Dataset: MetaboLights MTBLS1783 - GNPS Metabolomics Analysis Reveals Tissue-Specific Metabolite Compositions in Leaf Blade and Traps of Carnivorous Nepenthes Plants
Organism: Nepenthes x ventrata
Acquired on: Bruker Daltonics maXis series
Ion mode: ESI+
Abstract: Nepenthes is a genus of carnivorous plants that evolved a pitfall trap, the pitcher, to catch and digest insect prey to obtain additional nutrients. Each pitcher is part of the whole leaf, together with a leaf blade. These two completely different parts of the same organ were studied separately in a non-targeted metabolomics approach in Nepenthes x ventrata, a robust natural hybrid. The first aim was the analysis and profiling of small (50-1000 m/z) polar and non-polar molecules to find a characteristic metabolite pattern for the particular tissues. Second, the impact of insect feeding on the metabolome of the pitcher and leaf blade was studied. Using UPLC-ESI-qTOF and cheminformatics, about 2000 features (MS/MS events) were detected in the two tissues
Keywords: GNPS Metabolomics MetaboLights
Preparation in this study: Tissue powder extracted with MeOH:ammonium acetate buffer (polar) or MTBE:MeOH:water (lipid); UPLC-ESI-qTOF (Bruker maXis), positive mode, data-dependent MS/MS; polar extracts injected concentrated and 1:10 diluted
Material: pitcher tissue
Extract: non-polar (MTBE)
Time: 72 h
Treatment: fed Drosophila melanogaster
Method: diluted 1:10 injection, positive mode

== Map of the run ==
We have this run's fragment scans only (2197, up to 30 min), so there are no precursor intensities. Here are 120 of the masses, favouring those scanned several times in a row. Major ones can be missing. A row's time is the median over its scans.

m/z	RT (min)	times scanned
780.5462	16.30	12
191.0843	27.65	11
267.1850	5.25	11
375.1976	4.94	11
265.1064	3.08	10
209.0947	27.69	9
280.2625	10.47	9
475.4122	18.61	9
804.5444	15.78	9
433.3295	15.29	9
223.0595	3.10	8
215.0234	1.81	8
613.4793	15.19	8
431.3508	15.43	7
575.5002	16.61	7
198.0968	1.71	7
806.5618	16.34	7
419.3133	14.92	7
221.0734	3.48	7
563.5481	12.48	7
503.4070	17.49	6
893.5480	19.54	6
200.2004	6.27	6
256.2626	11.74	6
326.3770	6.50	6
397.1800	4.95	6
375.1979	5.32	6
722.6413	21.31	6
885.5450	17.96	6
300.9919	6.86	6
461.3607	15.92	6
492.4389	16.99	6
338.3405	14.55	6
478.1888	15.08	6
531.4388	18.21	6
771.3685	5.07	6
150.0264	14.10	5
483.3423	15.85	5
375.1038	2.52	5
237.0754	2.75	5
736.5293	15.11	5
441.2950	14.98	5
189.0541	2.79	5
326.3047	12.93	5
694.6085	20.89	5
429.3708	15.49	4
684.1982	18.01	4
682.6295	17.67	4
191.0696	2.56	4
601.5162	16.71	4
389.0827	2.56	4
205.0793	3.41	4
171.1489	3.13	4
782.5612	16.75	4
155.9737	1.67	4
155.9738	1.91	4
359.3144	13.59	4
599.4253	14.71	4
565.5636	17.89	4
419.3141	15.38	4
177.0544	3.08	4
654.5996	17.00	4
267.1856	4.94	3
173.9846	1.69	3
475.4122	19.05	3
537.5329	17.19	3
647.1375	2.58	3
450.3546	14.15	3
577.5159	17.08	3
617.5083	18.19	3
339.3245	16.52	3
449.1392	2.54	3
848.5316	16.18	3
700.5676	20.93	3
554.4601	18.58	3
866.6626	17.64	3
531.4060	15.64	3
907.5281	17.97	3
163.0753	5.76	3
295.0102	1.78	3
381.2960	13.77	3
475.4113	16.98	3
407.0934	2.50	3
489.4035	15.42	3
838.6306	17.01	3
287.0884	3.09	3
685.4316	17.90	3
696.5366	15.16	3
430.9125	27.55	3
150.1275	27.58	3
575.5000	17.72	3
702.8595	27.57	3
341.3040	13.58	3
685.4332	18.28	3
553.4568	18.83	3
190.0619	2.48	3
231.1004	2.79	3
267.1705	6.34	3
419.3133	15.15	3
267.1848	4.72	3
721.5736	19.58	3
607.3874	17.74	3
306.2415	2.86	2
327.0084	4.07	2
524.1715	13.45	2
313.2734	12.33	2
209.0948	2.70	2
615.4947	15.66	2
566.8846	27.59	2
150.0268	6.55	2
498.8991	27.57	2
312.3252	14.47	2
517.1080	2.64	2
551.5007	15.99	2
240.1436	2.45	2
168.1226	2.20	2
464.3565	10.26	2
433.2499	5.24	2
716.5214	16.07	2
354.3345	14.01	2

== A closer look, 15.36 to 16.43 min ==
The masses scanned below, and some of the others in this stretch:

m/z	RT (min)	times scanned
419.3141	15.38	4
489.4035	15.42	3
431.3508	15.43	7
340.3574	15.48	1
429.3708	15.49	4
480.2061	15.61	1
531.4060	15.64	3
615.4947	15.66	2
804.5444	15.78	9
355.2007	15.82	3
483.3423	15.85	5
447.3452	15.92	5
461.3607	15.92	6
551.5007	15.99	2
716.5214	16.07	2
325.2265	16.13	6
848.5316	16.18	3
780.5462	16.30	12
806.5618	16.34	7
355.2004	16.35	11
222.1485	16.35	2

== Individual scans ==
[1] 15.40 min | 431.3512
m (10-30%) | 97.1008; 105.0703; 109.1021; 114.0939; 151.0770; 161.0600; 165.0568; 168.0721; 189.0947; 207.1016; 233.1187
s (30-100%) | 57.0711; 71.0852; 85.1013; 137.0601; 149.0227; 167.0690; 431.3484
Tentative composition C28H47O3+. Estimated probability 0.83.
Peak assignments:
- 71.0852: C5H11+
- 85.1013: C6H13+
- 97.1008: C7H13+
- 105.0703: C8H9+
- 137.0601: C8H9O2+
- 149.0227: C8H5O3+
- 161.0600: C10H9O2+
- 167.0690: C9H11O3+
- 207.1016: C12H15O3+
- 431.3484: C28H47O3+ precursor

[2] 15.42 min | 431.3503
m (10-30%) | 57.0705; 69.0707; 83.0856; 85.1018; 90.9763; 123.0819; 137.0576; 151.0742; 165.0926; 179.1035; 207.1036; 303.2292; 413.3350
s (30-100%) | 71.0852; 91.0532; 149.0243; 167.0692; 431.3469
Composition C28H47O3+; not identified further. Estimated probability 0.96.
Peak assignments:
- 57.0705: C4H9+
- 69.0707: C5H9+
- 71.0852: C5H11+
- 83.0856: C6H11+
- 85.1018: C6H13+
- 91.0532: C7H7+
- 151.0742: C9H11O2+
- 167.0692: C9H11O3+
- 431.3469: C28H47O3+ precursor

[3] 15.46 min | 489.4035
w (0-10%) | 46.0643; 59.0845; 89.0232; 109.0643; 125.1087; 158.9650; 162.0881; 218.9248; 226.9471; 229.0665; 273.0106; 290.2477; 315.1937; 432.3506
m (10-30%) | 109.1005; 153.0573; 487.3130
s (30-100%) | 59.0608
By mass alone: 109.1005 C8H13+, 89.0232 C3H5O3+, 59.0845 C4H11+, 59.0608 C2H7N2+, 46.0643 C2H8N+. Tentative formulas, best first: C30H53N2O3+ 0.37.

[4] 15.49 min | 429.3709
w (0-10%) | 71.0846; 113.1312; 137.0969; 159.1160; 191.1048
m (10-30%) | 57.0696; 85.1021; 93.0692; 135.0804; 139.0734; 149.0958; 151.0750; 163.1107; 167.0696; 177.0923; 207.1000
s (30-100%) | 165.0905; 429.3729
Composition C29H49O2+; not identified further. Estimated probability 0.99.
Peak assignments:
- 57.0696: C4H9+
- 71.0846: C5H11+
- 93.0692: C7H9+
- 113.1312: C8H17+
- 135.0804: C9H11O+
- 149.0958: C10H13O+
- 151.0750: C9H11O2+
- 159.1160: C12H15+
- 163.1107: C11H15O+
- 165.0905: C10H13O2+
- 429.3729: C29H49O2+ precursor

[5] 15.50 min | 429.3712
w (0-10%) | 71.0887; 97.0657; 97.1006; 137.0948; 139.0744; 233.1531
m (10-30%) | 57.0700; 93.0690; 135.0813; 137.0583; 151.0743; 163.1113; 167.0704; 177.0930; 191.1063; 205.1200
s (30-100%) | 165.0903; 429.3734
Composition C29H49O2+; not identified further. Estimated probability 0.98.
Peak assignments:
- 57.0700: C4H9+
- 93.0690: C7H9+
- 97.1006: C7H13+
- 137.0583: C8H9O2+
- 137.0948: C9H13O+
- 139.0744: C8H11O2+
- 151.0743: C9H11O2+
- 163.1113: C11H15O+
- 165.0903: C10H13O2+
- 191.1063: C12H15O2+
- 233.1531: C15H21O2+
- 429.3734: C29H49O2+ precursor

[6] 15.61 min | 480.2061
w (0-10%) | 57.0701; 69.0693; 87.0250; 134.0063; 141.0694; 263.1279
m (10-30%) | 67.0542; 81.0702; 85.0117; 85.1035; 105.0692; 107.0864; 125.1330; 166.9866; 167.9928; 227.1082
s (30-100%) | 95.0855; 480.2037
By mass alone: 141.0694 C11H9+, 105.0692 C8H9+, 95.0855 C7H11+, 81.0702 C6H9+, 69.0693 C5H9+, 67.0542 C5H7+, 57.0701 C4H9+.

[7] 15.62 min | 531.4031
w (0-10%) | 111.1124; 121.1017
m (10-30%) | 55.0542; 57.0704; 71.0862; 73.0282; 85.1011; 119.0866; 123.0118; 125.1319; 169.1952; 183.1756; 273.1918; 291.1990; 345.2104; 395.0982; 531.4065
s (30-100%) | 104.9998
C30H58O5S, [M+H]+: CCCCCCCCCCCCOC(=O)CCSCCC(=O)OCCCCCCC(O)CCCCC or an isomer (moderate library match). Chain, branch and double-bond positions are not determined.
Peak assignments:
- 71.0862: C5H11+
- 73.0282: C3H5O2+
- 85.1011: C6H13+
- 104.9998: C3H5O2S+
- 121.1017: C9H13+
- 125.1319: C9H17+
- 169.1952: C12H25+
- 291.1990: C15H31O3S+
- 531.4065: C30H59O5S+ precursor

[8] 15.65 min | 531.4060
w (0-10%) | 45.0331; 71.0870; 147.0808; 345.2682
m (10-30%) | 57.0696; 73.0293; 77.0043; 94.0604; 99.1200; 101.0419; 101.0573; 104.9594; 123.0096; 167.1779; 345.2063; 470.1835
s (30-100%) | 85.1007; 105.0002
Likely CCCCCCCCCCCCOC(=O)CCSCCC(=O)OCCCCCCC(O)CCCCC or a close isomer (C30H58O5S, [M+H]+). Estimated probability 0.75. Likely class: Carboxylic acids and derivatives.
Peak assignments:
- 45.0331: C2H5O+
- 57.0696: C4H9+
- 85.1007: C6H13+
- 101.0419: C5H9S+
- 105.0002: C3H5O2S+
- 147.0808: C10H11O+

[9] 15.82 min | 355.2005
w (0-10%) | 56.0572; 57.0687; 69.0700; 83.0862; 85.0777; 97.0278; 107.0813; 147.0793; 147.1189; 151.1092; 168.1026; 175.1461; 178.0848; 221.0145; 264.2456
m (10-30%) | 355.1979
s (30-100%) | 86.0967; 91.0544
Composition C21H27N2O3+; not identified further. Estimated probability 0.94.
Peak assignments:
- 69.0700: C5H9+
- 83.0862: C6H11+
- 86.0967: C5H12N+
- 91.0544: C7H7+
- 97.0278: C5H5O2+
- 107.0813: C3H11N2O2+
- 147.0793: C10H11O+
- 178.0848: C10H12NO2+
- 355.1979: C21H27N2O3+ precursor

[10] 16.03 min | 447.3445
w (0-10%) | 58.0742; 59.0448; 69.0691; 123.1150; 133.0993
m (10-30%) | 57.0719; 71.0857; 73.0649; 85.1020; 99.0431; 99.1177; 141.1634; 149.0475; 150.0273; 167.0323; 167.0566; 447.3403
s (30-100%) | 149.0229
Likely formula C28H46O4 ([M+H]+, ion C28H47O4+). Estimated probability 0.93.
Peak assignments:
- 69.0691: C5H9+
- 71.0857: C5H11+
- 73.0649: C4H9O+
- 99.0431: C5H7O2+
- 141.1634: C10H21+
- 149.0229: C8H5O3+
- 447.3403: C28H47O4+ precursor

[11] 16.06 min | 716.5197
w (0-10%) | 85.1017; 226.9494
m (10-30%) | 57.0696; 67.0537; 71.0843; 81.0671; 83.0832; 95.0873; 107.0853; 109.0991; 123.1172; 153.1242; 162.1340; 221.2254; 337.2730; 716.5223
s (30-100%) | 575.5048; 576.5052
Lipid: PE 34:2 (C39H74NO8P, [M+H]+).
Peak assignments:
- 57.0696: C4H9+
- 67.0537: C5H7+
- 85.1017: C6H13+
- 107.0853: C8H11+
- 123.1172: C9H15+
- 221.2254: C16H29+
- 337.2730: C21H37O3+
- 575.5048: C37H67O4+
- 716.5223: C39H75NO8P+ precursor

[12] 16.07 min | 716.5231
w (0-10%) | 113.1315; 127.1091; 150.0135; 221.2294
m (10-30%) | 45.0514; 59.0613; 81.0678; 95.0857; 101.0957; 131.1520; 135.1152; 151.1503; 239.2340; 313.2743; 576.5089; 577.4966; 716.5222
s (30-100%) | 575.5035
Level 3: PE 34:2 | C39H74NO8P | [M+H]+.
Peak assignments:
- 95.0857: C7H11+
- 101.0957: C6H13O+
- 113.1315: C8H17+
- 313.2743: C19H37O3+
- 575.5035: C37H67O4+
- 716.5222: C39H75NO8P+ precursor

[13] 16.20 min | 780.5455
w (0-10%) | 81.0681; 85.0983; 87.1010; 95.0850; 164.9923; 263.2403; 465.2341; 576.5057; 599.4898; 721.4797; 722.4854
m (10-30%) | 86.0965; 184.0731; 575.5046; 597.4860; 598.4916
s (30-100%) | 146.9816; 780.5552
Composition C42H80NNaO8P+; not identified further. Estimated probability 0.99.
Peak assignments:
- 86.0965: C5H12N+
- 146.9816: C2H5NaO4P+
- 721.4797: C39H71NaO8P+ (C3H9N lost)
- 780.5552: C42H80NNaO8P+ precursor

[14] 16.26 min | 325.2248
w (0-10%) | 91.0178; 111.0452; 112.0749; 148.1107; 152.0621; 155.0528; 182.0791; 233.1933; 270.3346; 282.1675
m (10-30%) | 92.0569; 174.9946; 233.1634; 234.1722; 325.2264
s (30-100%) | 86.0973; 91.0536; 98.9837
Composition C21H29N2O+; not identified further. A better scan would help confirm this.

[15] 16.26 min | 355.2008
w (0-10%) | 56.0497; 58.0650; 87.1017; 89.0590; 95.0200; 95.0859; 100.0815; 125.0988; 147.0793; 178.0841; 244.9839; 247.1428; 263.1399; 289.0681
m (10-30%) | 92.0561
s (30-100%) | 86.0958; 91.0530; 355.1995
By mass alone: 95.0859 C7H11+, 89.0590 C4H9O2+, 86.0958 C5H12N+, 58.0650 C3H8N+, 56.0497 C3H6N+. Commonly read as 86.0958 (leucine or isoleucine immonium), though other structures fit.

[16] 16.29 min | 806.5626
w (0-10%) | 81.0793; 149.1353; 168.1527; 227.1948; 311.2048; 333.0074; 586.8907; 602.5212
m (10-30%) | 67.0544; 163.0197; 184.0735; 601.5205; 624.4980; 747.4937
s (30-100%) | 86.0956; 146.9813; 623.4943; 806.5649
Likely the lipid PC 36:3 (C44H82NO8P, [M+Na]+). Estimated probability 0.75.
Peak assignments:
- 67.0544: C5H7+
- 86.0956: C5H12N+
- 146.9813: C2H5NaO4P+
- 747.4937: C41H73NaO8P+ (C3H9N lost)
- 806.5649: C44H82NNaO8P+ precursor

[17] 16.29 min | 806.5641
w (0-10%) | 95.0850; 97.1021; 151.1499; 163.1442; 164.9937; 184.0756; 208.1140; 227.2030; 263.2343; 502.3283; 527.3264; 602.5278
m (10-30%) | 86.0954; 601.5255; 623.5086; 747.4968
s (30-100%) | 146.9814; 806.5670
Tentative composition C44H82NNaO8P+. Estimated probability 0.74. Likely class: Glycerophospholipids.
Peak assignments:
- 86.0954: C5H12N+
- 95.0850: C7H11+
- 146.9814: C2H5NaO4P+
- 184.0756: C12H10NO+
- 263.2343: C16H32NaO+
- 502.3283: C26H49NO6P+
- 806.5670: C44H82NNaO8P+ precursor

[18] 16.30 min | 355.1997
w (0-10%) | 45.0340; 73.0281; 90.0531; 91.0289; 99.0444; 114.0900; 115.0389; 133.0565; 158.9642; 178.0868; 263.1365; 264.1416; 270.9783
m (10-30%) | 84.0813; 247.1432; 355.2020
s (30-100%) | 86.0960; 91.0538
Tentative formulas, best first: C21H27N2O3+ 0.56. If right, neutral C21H26N2O3, [M+H]+. If C21H27N2O3+: assigned ions: 247.1432 C14H19N2O2+, 115.0389 C5H7O3+, 114.0900 C6H12NO+, 99.0444 C5H7O2+, 91.0538 C7H7+, 91.0289 C5H3N2+, 86.0960 C5H12N+, 84.0813 C5H10N+, 73.0281 C3H5O2+, 45.0340 C2H5O+.

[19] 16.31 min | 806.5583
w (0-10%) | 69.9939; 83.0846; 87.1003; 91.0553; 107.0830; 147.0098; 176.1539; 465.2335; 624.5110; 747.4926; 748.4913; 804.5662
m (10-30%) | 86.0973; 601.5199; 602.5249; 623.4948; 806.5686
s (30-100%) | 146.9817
Tentative composition C44H82NNaO8P+. Estimated probability 0.63.
Peak assignments:
- 146.9817: C2H5NaO4P+
- 747.4926: C41H73NaO8P+ (C3H9N lost)

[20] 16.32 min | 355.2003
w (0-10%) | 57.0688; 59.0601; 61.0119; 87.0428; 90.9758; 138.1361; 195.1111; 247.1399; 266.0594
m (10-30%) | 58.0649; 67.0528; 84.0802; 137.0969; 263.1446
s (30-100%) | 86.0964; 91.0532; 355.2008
By mass alone: 91.0532 C7H7+, 86.0964 C5H12N+, 84.0802 C5H10N+, 59.0601 C2H7N2+, 58.0649 C3H8N+. Commonly read as 91.0532 (benzyl or tropylium), 86.0964 (leucine or isoleucine immonium), though other structures fit.

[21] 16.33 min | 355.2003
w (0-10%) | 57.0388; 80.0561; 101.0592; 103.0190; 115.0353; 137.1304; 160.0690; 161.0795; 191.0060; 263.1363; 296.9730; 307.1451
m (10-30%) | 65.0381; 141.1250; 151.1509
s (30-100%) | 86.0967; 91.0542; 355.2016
By mass alone: 91.0542 C7H7+, 86.0967 C5H12N+, 65.0381 C5H5+. Commonly read as 91.0542 (benzyl or tropylium), 86.0967 (leucine or isoleucine immonium), though other structures fit.

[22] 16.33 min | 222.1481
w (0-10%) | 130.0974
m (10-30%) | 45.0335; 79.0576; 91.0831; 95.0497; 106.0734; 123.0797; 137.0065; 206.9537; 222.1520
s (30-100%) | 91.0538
Composition C13H20NO2+; not identified further. Estimated probability 0.98.
Peak assignments:
- 45.0335: C2H5O+
- 91.0538: C7H7+
- 95.0497: C6H7O+
- 123.0797: C8H11O+ (C5H9NO lost)

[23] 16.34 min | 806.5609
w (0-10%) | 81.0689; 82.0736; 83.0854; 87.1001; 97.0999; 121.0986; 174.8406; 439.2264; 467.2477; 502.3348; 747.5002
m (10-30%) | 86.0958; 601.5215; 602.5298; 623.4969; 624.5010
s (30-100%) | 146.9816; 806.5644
Tentatively the lipid PC O-36:4;O (C44H82NO8P, [M+Na]+). Estimated probability 0.54.
Peak assignments:
- 81.0689: C6H9+
- 83.0854: C6H11+
- 86.0958: C5H12N+
- 97.0999: C7H13+
- 146.9816: C2H5NaO4P+
- 601.5215: C42H67NO+•
- 602.5298: C42H68NO+
- 806.5644: C44H82NNaO8P+ precursor

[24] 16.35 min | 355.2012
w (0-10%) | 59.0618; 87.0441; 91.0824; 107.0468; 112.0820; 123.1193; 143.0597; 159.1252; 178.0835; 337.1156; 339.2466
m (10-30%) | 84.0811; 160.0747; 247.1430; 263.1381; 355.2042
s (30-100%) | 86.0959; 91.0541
Tentative composition C21H27N2O3+. A better scan would help confirm this. Estimated probability 0.75.
Peak assignments:
- 84.0811: C5H10N+
- 86.0959: C5H12N+
- 87.0441: C4H7O2+
- 91.0541: C7H7+
- 143.0597: C9H7N2+
- 160.0747: C10H10NO+
- 247.1430: C14H19N2O2+
- 263.1381: C14H19N2O3+ (C7H8 lost)
- 355.2042: C21H27N2O3+ precursor

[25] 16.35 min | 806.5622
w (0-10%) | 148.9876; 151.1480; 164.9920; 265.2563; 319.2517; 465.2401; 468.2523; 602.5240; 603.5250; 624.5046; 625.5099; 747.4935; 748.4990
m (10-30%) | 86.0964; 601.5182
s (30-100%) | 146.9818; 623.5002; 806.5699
Tentative composition C44H82NNaO8P+. Estimated probability 0.63. Likely class: Glycerophospholipids.
Peak assignments:
- 86.0964: C5H12N+
- 146.9818: C2H5NaO4P+
- 164.9920: C2H7NaO5P+
- 747.4935: C41H73NaO8P+ (C3H9N lost)
- 806.5699: C44H82NNaO8P+ precursor

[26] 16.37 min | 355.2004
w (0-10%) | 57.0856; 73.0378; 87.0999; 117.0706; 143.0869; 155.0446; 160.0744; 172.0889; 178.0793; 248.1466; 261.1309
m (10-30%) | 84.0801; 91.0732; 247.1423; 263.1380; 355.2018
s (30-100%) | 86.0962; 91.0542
Tentative composition C21H27N2O3+. A better scan would help confirm this. Estimated probability 0.82.
Peak assignments:
- 84.0801: C5H10N+
- 86.0962: C5H12N+
- 91.0542: C7H7+
- 155.0446: C6H7N2O3+
- 160.0744: C10H10NO+
- 247.1423: C14H19N2O2+
- 263.1380: C14H19N2O3+ (C7H8 lost)
- 355.2018: C21H27N2O3+ precursor

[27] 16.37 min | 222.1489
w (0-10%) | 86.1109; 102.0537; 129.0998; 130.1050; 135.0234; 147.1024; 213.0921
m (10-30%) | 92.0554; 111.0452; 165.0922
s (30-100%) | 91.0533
Composition C13H20NO2+; not identified further. A better scan would help confirm this. Estimated probability 0.94.
Peak assignments:
- 91.0533: C7H7+
- 102.0537: C4H8NO2+

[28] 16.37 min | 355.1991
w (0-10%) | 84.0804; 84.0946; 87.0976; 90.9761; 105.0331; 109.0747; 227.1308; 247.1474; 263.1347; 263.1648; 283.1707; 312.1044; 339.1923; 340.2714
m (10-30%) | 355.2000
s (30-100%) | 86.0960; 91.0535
Tentative composition C21H27N2O3+. A better scan would help confirm this. Estimated probability 0.78.
Peak assignments:
- 86.0960: C5H12N+
- 91.0535: C7H7+
- 105.0331: C7H5O+
- 247.1474: C19H19+
- 263.1648: C16H23O3+ (C5H4N2 lost)
- 355.2000: C21H27N2O3+ precursor

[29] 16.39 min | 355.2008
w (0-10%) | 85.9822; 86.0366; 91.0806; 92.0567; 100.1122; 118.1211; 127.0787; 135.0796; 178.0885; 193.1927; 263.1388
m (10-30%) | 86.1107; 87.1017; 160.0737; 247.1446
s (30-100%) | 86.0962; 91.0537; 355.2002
Tentative composition C21H27N2O3+. A better scan would help confirm this. Estimated probability 0.81.
Peak assignments:
- 86.0962: C5H12N+
- 91.0537: C7H7+
- 100.1122: C6H14N+
- 135.0796: C9H11O+
- 247.1446: C14H19N2O2+
- 263.1388: C14H19N2O3+ (C7H8 lost)
- 355.2002: C21H27N2O3+ precursor

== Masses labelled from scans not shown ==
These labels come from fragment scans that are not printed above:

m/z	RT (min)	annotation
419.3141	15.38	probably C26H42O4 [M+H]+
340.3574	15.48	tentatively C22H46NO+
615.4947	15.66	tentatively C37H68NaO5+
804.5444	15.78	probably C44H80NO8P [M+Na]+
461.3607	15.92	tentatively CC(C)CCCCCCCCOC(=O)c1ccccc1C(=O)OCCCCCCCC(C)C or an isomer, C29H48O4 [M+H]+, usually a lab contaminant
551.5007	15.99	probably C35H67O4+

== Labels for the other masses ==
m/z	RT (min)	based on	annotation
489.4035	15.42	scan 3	unassigned
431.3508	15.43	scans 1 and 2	tentatively C28H47O3+
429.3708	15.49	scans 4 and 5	C29H49O2+
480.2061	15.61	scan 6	unassigned
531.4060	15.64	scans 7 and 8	likely CCCCCCCCCCCCOC(=O)CCSCCC(=O)OCCCCCCC(O)CCCCC or an isomer, C30H58O5S [M+H]+, usually a lab contaminant
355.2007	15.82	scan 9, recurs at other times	C21H27N2O3+ (perhaps background, or a peak's tail)
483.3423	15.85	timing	probably [M+Na]+ of the molecule that gives 461.3607 (C29H48O4), usually a lab contaminant
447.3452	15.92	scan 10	probably C28H46O4 [M+H]+
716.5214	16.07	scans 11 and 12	PE 34:2, C39H74NO8P [M+H]+
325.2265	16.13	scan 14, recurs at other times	probably C21H29N2O+ (perhaps background, or a peak's tail)
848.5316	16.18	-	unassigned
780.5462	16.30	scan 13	C42H80NNaO8P+
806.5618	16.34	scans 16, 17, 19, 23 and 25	likely PC 36:3, C44H82NO8P [M+Na]+
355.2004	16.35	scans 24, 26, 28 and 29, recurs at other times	tentatively C21H27N2O3+ (perhaps background, or a peak's tail)
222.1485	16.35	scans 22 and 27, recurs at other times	C13H20NO2+ (perhaps background, or a peak's tail)

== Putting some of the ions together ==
- At 15.92 min, 2 masses probably come from one molecule, tentatively CC(C)CCCCCCCCOC(=O)c1ccccc1C(=O)OCCCCCCCC(C)C or an isomer (C29H48O4), usually a lab contaminant: 461.3607 [M+H]+ and 483.3423 [M+Na]+.